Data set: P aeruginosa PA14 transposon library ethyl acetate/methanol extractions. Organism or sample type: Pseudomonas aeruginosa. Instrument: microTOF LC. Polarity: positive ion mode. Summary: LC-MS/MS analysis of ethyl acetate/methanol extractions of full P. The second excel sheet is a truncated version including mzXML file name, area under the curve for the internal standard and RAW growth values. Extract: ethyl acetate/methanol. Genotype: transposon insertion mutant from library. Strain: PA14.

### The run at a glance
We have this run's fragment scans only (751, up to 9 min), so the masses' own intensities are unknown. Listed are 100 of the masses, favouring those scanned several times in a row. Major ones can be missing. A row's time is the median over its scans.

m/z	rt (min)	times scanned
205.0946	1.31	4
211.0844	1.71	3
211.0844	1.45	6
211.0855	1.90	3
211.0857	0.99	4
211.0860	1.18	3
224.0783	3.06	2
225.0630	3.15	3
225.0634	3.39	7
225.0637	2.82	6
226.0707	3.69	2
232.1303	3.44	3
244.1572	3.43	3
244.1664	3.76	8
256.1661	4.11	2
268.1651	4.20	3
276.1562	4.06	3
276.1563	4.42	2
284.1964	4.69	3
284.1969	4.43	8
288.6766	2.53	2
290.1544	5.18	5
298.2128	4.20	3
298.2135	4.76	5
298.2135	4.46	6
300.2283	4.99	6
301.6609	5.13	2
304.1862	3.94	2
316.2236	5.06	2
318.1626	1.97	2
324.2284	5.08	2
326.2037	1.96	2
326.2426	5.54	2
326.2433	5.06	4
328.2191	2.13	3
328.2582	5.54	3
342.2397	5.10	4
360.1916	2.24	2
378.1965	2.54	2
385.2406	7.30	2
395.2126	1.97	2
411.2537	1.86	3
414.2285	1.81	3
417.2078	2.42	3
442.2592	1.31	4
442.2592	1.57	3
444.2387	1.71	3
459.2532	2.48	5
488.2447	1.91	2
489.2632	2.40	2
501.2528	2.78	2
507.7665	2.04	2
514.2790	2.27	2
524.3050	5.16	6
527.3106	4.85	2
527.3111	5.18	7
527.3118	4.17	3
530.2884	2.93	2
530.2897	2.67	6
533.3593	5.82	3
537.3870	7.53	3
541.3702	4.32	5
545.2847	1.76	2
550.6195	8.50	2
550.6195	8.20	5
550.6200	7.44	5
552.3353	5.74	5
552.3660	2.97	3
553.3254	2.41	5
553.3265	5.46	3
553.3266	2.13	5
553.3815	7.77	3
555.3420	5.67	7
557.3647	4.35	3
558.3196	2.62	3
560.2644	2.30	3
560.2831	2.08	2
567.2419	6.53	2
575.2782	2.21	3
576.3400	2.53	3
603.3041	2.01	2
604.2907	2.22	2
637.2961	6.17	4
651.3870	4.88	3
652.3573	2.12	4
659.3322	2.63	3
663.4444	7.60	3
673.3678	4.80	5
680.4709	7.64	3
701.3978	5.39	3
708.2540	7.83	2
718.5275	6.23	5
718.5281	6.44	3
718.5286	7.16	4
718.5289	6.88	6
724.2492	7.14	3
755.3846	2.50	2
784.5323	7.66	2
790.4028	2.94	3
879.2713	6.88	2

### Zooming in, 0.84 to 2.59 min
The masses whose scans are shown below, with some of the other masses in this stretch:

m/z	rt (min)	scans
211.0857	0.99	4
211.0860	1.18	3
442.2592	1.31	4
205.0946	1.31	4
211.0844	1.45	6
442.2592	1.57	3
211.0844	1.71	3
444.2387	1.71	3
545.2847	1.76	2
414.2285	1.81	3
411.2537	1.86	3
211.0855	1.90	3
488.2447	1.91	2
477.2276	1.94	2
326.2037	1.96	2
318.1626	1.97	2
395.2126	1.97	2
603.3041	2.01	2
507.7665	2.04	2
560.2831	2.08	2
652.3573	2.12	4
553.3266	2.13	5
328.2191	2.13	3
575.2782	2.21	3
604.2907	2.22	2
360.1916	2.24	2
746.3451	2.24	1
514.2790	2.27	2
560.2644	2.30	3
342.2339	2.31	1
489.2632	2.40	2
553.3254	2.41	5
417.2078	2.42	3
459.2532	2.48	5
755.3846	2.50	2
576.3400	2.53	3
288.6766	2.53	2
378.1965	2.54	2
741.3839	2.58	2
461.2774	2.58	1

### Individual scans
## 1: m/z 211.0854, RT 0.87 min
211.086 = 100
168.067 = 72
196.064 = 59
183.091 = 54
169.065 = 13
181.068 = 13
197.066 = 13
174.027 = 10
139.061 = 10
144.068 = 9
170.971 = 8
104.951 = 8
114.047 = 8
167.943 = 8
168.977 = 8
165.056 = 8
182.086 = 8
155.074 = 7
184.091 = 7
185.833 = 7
[M+H]+ of C13H10N2O, probably Pyocyanin, C[n+]1c2ccccc2nc2c([O-])cccc21. (p = 0.86).
Ranked candidates for C13H10N2O [M+H]+: Pyocyanin, C[n+]1c2ccccc2nc2c([O-])cccc21: 0.86; something else: 0.14
Peak formulas, by exact mass: 169.065 C12H9O+; 183.091 C12H11N2+; 211.086 precursor

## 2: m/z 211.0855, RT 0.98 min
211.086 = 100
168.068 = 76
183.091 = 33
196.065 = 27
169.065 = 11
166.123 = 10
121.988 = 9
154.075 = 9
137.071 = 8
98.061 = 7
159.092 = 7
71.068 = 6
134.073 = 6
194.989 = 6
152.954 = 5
C13H11N2O+; most likely C13H10N2O as [M+H]+. No structure assigned. (p = 0.88).
Ranked candidates: Pyocyanin, C[n+]1c2ccccc2nc2c([O-])cccc21 as [M+H]+: 0.39; 2-Methoxyphenazine, COc1ccc2nc3ccccc3nc2c1 as [M+H]+: 0.05; C[n+]1c2ccccc2nc2cc(O)ccc21 as [M]+: 0.04; something else: 0.52
Peak formulas, by exact mass: 169.065 C12H9O+; 183.091 C12H11N2+; 211.086 precursor

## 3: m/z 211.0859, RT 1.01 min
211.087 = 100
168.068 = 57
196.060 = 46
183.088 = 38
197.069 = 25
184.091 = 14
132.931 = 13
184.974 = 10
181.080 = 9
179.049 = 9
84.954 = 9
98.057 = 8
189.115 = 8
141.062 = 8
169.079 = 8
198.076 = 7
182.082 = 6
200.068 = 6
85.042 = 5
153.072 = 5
Tentative composition C13H11N2O+. This scan alone may not settle the call.

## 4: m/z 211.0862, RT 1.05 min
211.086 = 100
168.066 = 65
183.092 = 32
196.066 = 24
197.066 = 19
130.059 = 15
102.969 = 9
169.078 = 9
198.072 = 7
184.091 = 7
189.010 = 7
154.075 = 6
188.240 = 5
Tentative composition C13H11N2O+. This scan alone may not settle the call. (p = 0.67).
Ranked candidates: Pyocyanin, C[n+]1c2ccccc2nc2c([O-])cccc21 as [M+H]+: 0.48; C[n+]1c2ccccc2nc2cc(O)ccc21 as [M]+: 0.06; something else: 0.46
Peak formulas, by exact mass: 169.078 C11H9N2+; 183.092 C12H11N2+; 211.086 precursor

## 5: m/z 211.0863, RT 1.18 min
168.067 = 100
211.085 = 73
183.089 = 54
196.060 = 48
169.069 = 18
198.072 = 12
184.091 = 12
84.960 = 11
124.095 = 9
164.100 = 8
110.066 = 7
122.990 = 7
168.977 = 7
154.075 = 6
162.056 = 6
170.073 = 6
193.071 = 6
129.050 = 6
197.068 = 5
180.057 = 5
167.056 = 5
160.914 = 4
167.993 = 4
Tentative composition C13H11N2O+. This scan alone may not settle the call.

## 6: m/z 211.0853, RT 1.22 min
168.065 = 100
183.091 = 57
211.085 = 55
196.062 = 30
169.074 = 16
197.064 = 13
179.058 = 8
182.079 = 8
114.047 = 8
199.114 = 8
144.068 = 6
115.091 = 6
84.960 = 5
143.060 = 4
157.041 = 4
[M+H]+ of C13H10N2O, probably Pyocyanin, C[n+]1c2ccccc2nc2c([O-])cccc21.

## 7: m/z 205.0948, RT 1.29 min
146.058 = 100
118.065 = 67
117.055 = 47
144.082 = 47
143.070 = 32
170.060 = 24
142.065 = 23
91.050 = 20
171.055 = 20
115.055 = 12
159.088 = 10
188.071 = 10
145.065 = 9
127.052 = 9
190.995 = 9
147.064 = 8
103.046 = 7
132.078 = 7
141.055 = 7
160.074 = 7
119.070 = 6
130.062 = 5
[M+H]+ of C11H12N2O2, probably Tryptophan, NC(Cc1c[nH]c2ccccc12)C(=O)O. (p = 0.70).
Ranked candidates for C11H12N2O2 [M+H]+: Tryptophan, NC(Cc1c[nH]c2ccccc12)C(=O)O: 0.70; something else: 0.30
Peak formulas, by exact mass: 91.050 C2H7N2O2+; 115.055 C9H7+; 118.065 C8H8N+; 142.065 C10H8N+; 144.082 C10H10N+; 145.065 C10H9O+; 160.074 C10H10NO+; 170.060 C11H8NO+; 171.055 C10H7N2O+; 188.071 C11H10NO2+

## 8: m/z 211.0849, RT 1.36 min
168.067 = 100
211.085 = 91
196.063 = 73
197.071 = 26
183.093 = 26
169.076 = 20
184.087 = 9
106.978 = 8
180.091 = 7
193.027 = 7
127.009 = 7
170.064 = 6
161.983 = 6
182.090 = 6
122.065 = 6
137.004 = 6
[M+H]+ of C13H10N2O, probably Pyocyanin, C[n+]1c2ccccc2nc2c([O-])cccc21. (p = 0.87). Likely class: Diazanaphthalenes.
Ranked candidates for C13H10N2O [M+H]+: Pyocyanin, C[n+]1c2ccccc2nc2c([O-])cccc21: 0.87; something else: 0.13
Peak formulas, by exact mass: 169.076 C11H9N2+; 183.093 C12H11N2+; 197.071 C12H9N2O+; 211.085 precursor

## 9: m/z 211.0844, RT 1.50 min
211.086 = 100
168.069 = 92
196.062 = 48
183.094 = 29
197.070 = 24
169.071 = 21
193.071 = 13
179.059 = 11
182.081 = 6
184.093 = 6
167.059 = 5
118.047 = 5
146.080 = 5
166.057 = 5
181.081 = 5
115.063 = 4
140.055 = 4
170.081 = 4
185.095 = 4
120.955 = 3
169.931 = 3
[M+H]+ of C13H10N2O, probably Pyocyanin, C[n+]1c2ccccc2nc2c([O-])cccc21. (p = 0.88). Likely class: Diazanaphthalenes.
Ranked candidates for C13H10N2O [M+H]+: Pyocyanin, C[n+]1c2ccccc2nc2c([O-])cccc21: 0.88; something else: 0.12
Peak formulas, by exact mass: 167.059 C11H7N2+; 179.059 C12H7N2+; 197.070 C12H9N2O+; 211.086 precursor

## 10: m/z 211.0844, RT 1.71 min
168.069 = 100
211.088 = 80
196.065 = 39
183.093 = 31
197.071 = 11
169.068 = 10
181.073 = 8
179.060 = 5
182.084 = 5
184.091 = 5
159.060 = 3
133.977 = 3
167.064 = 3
[M+H]+ of C13H10N2O, probably Pyocyanin, C[n+]1c2ccccc2nc2c([O-])cccc21. (p = 0.89).
Ranked candidates for C13H10N2O [M+H]+: Pyocyanin, C[n+]1c2ccccc2nc2c([O-])cccc21: 0.89; something else: 0.11
Peak formulas, by exact mass: 179.060 C12H7N2+; 183.093 C12H11N2+; 211.088 precursor

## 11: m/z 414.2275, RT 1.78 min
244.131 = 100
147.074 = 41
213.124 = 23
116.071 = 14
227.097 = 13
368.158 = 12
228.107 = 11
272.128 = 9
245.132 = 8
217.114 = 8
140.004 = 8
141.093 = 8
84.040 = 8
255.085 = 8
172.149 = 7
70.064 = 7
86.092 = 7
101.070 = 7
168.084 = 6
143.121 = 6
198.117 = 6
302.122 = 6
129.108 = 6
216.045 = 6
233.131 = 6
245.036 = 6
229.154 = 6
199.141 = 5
Tentative composition C24H32NO5+. This ion alone may not settle the call. (p = 0.51).
Peak formulas, by exact mass: 70.064 C4H8N+; 116.071 C5H10NO2+; 141.093 C8H13O2+; 233.131 C18H17+; 244.131 C15H18NO2+; 272.128 C16H18NO3+

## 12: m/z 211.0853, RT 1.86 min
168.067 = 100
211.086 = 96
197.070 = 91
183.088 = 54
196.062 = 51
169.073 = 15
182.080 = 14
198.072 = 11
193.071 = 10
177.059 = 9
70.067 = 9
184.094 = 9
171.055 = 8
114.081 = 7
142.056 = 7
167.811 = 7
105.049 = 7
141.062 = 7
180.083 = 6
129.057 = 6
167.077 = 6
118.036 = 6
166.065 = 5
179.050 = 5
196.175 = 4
[M+H]+ of C13H10N2O, probably Pyocyanin, C[n+]1c2ccccc2nc2c([O-])cccc21. (p = 0.86).
Ranked candidates for C13H10N2O [M+H]+: Pyocyanin, C[n+]1c2ccccc2nc2c([O-])cccc21: 0.86; something else: 0.14
Peak formulas, by exact mass: 166.065 C12H8N+; 171.055 C10H7N2O+; 197.070 C12H9N2O+; 211.086 precursor

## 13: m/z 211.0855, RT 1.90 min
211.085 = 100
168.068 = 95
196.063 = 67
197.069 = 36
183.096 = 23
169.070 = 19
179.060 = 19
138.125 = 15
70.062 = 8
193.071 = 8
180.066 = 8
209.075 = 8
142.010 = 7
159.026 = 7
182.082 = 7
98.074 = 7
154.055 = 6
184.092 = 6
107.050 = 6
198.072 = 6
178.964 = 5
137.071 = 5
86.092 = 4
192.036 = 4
[M+H]+ of C13H10N2O, probably Pyocyanin, C[n+]1c2ccccc2nc2c([O-])cccc21. (p = 0.86).
Ranked candidates for C13H10N2O [M+H]+: Pyocyanin, C[n+]1c2ccccc2nc2c([O-])cccc21: 0.86; something else: 0.14
Peak formulas, by exact mass: 107.050 C7H7O+; 179.060 C12H7N2+; 197.069 C12H9N2O+; 211.085 precursor

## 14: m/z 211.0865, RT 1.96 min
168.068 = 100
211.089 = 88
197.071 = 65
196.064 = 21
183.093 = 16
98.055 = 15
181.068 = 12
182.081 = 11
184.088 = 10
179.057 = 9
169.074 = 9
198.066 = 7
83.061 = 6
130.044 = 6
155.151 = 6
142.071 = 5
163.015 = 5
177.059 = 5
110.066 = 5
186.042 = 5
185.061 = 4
Tentatively Pyocyanin, C[n+]1c2ccccc2nc2c([O-])cccc21 (C13H10N2O, [M+H]+). (p = 0.60).
Ranked candidates for C13H10N2O [M+H]+: Pyocyanin, C[n+]1c2ccccc2nc2c([O-])cccc21: 0.60; something else: 0.40
Peak formulas, by exact mass: 183.093 C12H11N2+; 197.071 C12H9N2O+; 211.089 precursor

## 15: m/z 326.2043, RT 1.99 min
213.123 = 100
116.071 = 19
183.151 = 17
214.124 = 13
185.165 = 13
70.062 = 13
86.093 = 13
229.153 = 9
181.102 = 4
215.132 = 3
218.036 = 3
[M+H]+ of C16H27N3O4; a weak lead is Ile-Pro-Pro, CCC(C)C(N)C(=O)N1CCCC1C(=O)N1CCCC1C(=O)O or something close to it. (p = 0.51).
Ranked candidates for C16H27N3O4 [M+H]+: Ile-Pro-Pro, CCC(C)C(N)C(=O)N1CCCC1C(=O)N1CCCC1C(=O)O: 0.37; Leu-Pro-Pro, CC(C)CC(N)C(=O)N1CCCC1C(=O)N1CCCC1C(=O)O: 0.30; something else: 0.33
Peak formulas, by exact mass: 116.071 C5H10NO2+; 183.151 C10H19N2O+; 185.165 C10H21N2O+; 213.123 C10H17N2O3+; 229.153 C11H21N2O3+

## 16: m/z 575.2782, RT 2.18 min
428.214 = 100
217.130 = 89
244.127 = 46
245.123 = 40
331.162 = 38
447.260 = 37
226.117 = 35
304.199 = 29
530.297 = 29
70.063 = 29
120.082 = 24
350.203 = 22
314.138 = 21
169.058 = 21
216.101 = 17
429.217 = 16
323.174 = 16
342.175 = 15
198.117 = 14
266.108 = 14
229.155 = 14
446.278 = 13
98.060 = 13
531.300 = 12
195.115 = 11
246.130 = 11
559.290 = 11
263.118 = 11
[M+H]+ of C27H38N6O8; probably NC(=O)CCC(NC(=O)C1CCCN1C(=O)C1CCCN1C(=O)C(N)Cc1ccccc1)C(=O)NC(CO)C(=O)O or a near isomer. This scan alone may not settle the call. (p = 0.72).
Peak formulas, by exact mass: 98.060 C5H8NO+; 120.082 C8H10N+; 216.101 C13H14NO2+; 217.130 C8H17N4O3+; 226.117 C10H16N3O3+; 229.155 C11H21N2O3+; 245.123 C9H17N4O4+; 263.118 C17H15N2O+; 266.108 C7H16N5O6+; 350.203 C13H28N5O6+; 446.278 C23H36N5O4+

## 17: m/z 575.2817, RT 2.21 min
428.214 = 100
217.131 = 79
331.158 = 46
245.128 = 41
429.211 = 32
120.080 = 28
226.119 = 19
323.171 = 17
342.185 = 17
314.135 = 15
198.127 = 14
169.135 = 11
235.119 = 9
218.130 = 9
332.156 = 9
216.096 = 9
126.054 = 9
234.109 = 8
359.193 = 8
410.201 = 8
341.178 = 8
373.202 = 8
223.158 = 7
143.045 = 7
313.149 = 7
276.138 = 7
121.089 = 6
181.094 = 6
[M+H]+ of C27H38N6O8; probably NC(=O)CCC(NC(=O)C1CCCN1C(=O)C1CCCN1C(=O)C(N)Cc1ccccc1)C(=O)NC(CO)C(=O)O or a near isomer. (p = 0.75).
Peak formulas, by exact mass: 120.080 C8H10N+; 143.045 C5H7N2O3+; 169.135 C9H17N2O+; 181.094 C4H13N4O4+; 198.127 C14H16N+; 226.119 C10H16N3O3+; 234.109 C8H16N3O5+; 245.128 C14H17N2O2+; 276.138 C19H18NO+; 332.156 C12H22N5O6+

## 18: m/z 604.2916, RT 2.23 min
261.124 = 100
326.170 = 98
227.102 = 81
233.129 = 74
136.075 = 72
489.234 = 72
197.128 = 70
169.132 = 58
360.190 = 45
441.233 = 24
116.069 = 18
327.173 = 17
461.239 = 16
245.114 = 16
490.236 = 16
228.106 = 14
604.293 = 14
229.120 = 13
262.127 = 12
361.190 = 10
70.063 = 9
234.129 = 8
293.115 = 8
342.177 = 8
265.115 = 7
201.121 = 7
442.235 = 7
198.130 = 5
[M+H]+ of C29H41N5O9; probably beta-casochemotide-1, CC(C)C(NC(=O)C1CCCN1C(=O)C(N)Cc1ccc(O)cc1)C(=O)NC(CCC(=O)O)C(=O)N1CCCC1C(=O)O or a near isomer. (p = 0.74).
Peak formulas, by exact mass: 136.075 C8H10NO+; 197.128 C10H17N2O2+; 227.102 C10H15N2O4+; 233.129 C13H17N2O2+; 234.129 C17H16N+; 261.124 C14H17N2O3+; 489.234 C24H33N4O7+; 604.293 precursor

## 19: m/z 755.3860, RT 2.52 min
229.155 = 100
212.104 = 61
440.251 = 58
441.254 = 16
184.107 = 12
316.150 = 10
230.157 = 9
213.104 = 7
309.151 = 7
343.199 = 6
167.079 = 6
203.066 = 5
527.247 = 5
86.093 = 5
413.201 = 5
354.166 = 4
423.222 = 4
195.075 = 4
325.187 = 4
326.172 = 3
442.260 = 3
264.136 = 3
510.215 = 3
C33H55N8O12+; most likely C33H54N8O12 as [M+H]+. No structure assigned. (p = 0.88).
Peak formulas, by exact mass: 184.107 C8H14N3O2+; 212.104 C9H14N3O3+; 229.155 C11H21N2O3+

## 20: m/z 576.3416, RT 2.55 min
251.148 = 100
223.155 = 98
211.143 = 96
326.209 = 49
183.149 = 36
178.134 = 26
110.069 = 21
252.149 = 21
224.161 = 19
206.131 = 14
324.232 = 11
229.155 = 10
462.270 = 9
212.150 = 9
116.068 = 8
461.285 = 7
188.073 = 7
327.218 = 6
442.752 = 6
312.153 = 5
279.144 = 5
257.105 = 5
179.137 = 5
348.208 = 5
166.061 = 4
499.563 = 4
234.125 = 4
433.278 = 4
Tentative composition C29H46N5O7+. This ion alone may not settle the call. (p = 0.88).
Peak formulas, by exact mass: 110.069 C5H8N3+; 166.061 C7H8N3O2+; 178.134 C10H16N3+; 183.149 C10H19N2O+; 211.143 C11H19N2O2+; 212.150 C9H18N5O+; 229.155 C11H21N2O3+; 324.232 C22H30NO+; 433.278 C23H37N4O4+

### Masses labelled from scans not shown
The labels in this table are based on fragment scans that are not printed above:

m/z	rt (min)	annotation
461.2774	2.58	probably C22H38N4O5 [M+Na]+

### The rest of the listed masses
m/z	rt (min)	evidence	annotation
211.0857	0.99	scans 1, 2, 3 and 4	likely Pyocyanin, C13H10N2O [M+H]+
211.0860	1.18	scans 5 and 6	likely Pyocyanin, C13H10N2O [M+H]+
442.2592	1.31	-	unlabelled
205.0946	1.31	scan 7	likely Tryptophan, C11H12N2O2 [M+H]+
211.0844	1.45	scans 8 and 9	likely Pyocyanin, C13H10N2O [M+H]+
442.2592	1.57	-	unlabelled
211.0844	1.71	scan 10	likely Pyocyanin, C13H10N2O [M+H]+
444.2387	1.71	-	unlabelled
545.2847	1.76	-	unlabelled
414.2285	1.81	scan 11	tentatively C24H32NO5+
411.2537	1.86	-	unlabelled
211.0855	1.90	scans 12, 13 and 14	likely Pyocyanin, C13H10N2O [M+H]+
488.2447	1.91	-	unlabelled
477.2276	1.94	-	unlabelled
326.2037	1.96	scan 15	tentatively Ile-Pro-Pro or an isomer, C16H27N3O4 [M+H]+
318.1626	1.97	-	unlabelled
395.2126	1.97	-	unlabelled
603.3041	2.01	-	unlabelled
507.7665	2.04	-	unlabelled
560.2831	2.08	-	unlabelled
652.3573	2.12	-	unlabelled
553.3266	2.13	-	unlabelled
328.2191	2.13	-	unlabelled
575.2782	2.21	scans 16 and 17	likely NC(=O)CCC(NC(=O)C1CCCN1C(=O)C1CCCN1C(=O)C(N)Cc1ccccc1)C(=O)NC(CO)C(=O)O or an isomer, C27H38N6O8 [M+H]+
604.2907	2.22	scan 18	likely beta-casochemotide-1 or an isomer, C29H41N5O9 [M+H]+
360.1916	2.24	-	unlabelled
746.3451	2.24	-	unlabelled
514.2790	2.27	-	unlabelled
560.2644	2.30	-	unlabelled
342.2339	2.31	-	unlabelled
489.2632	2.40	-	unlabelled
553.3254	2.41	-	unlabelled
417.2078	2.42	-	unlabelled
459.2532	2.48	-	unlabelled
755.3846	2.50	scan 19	probably C33H54N8O12 [M+H]+
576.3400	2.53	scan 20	tentatively C29H46N5O7+
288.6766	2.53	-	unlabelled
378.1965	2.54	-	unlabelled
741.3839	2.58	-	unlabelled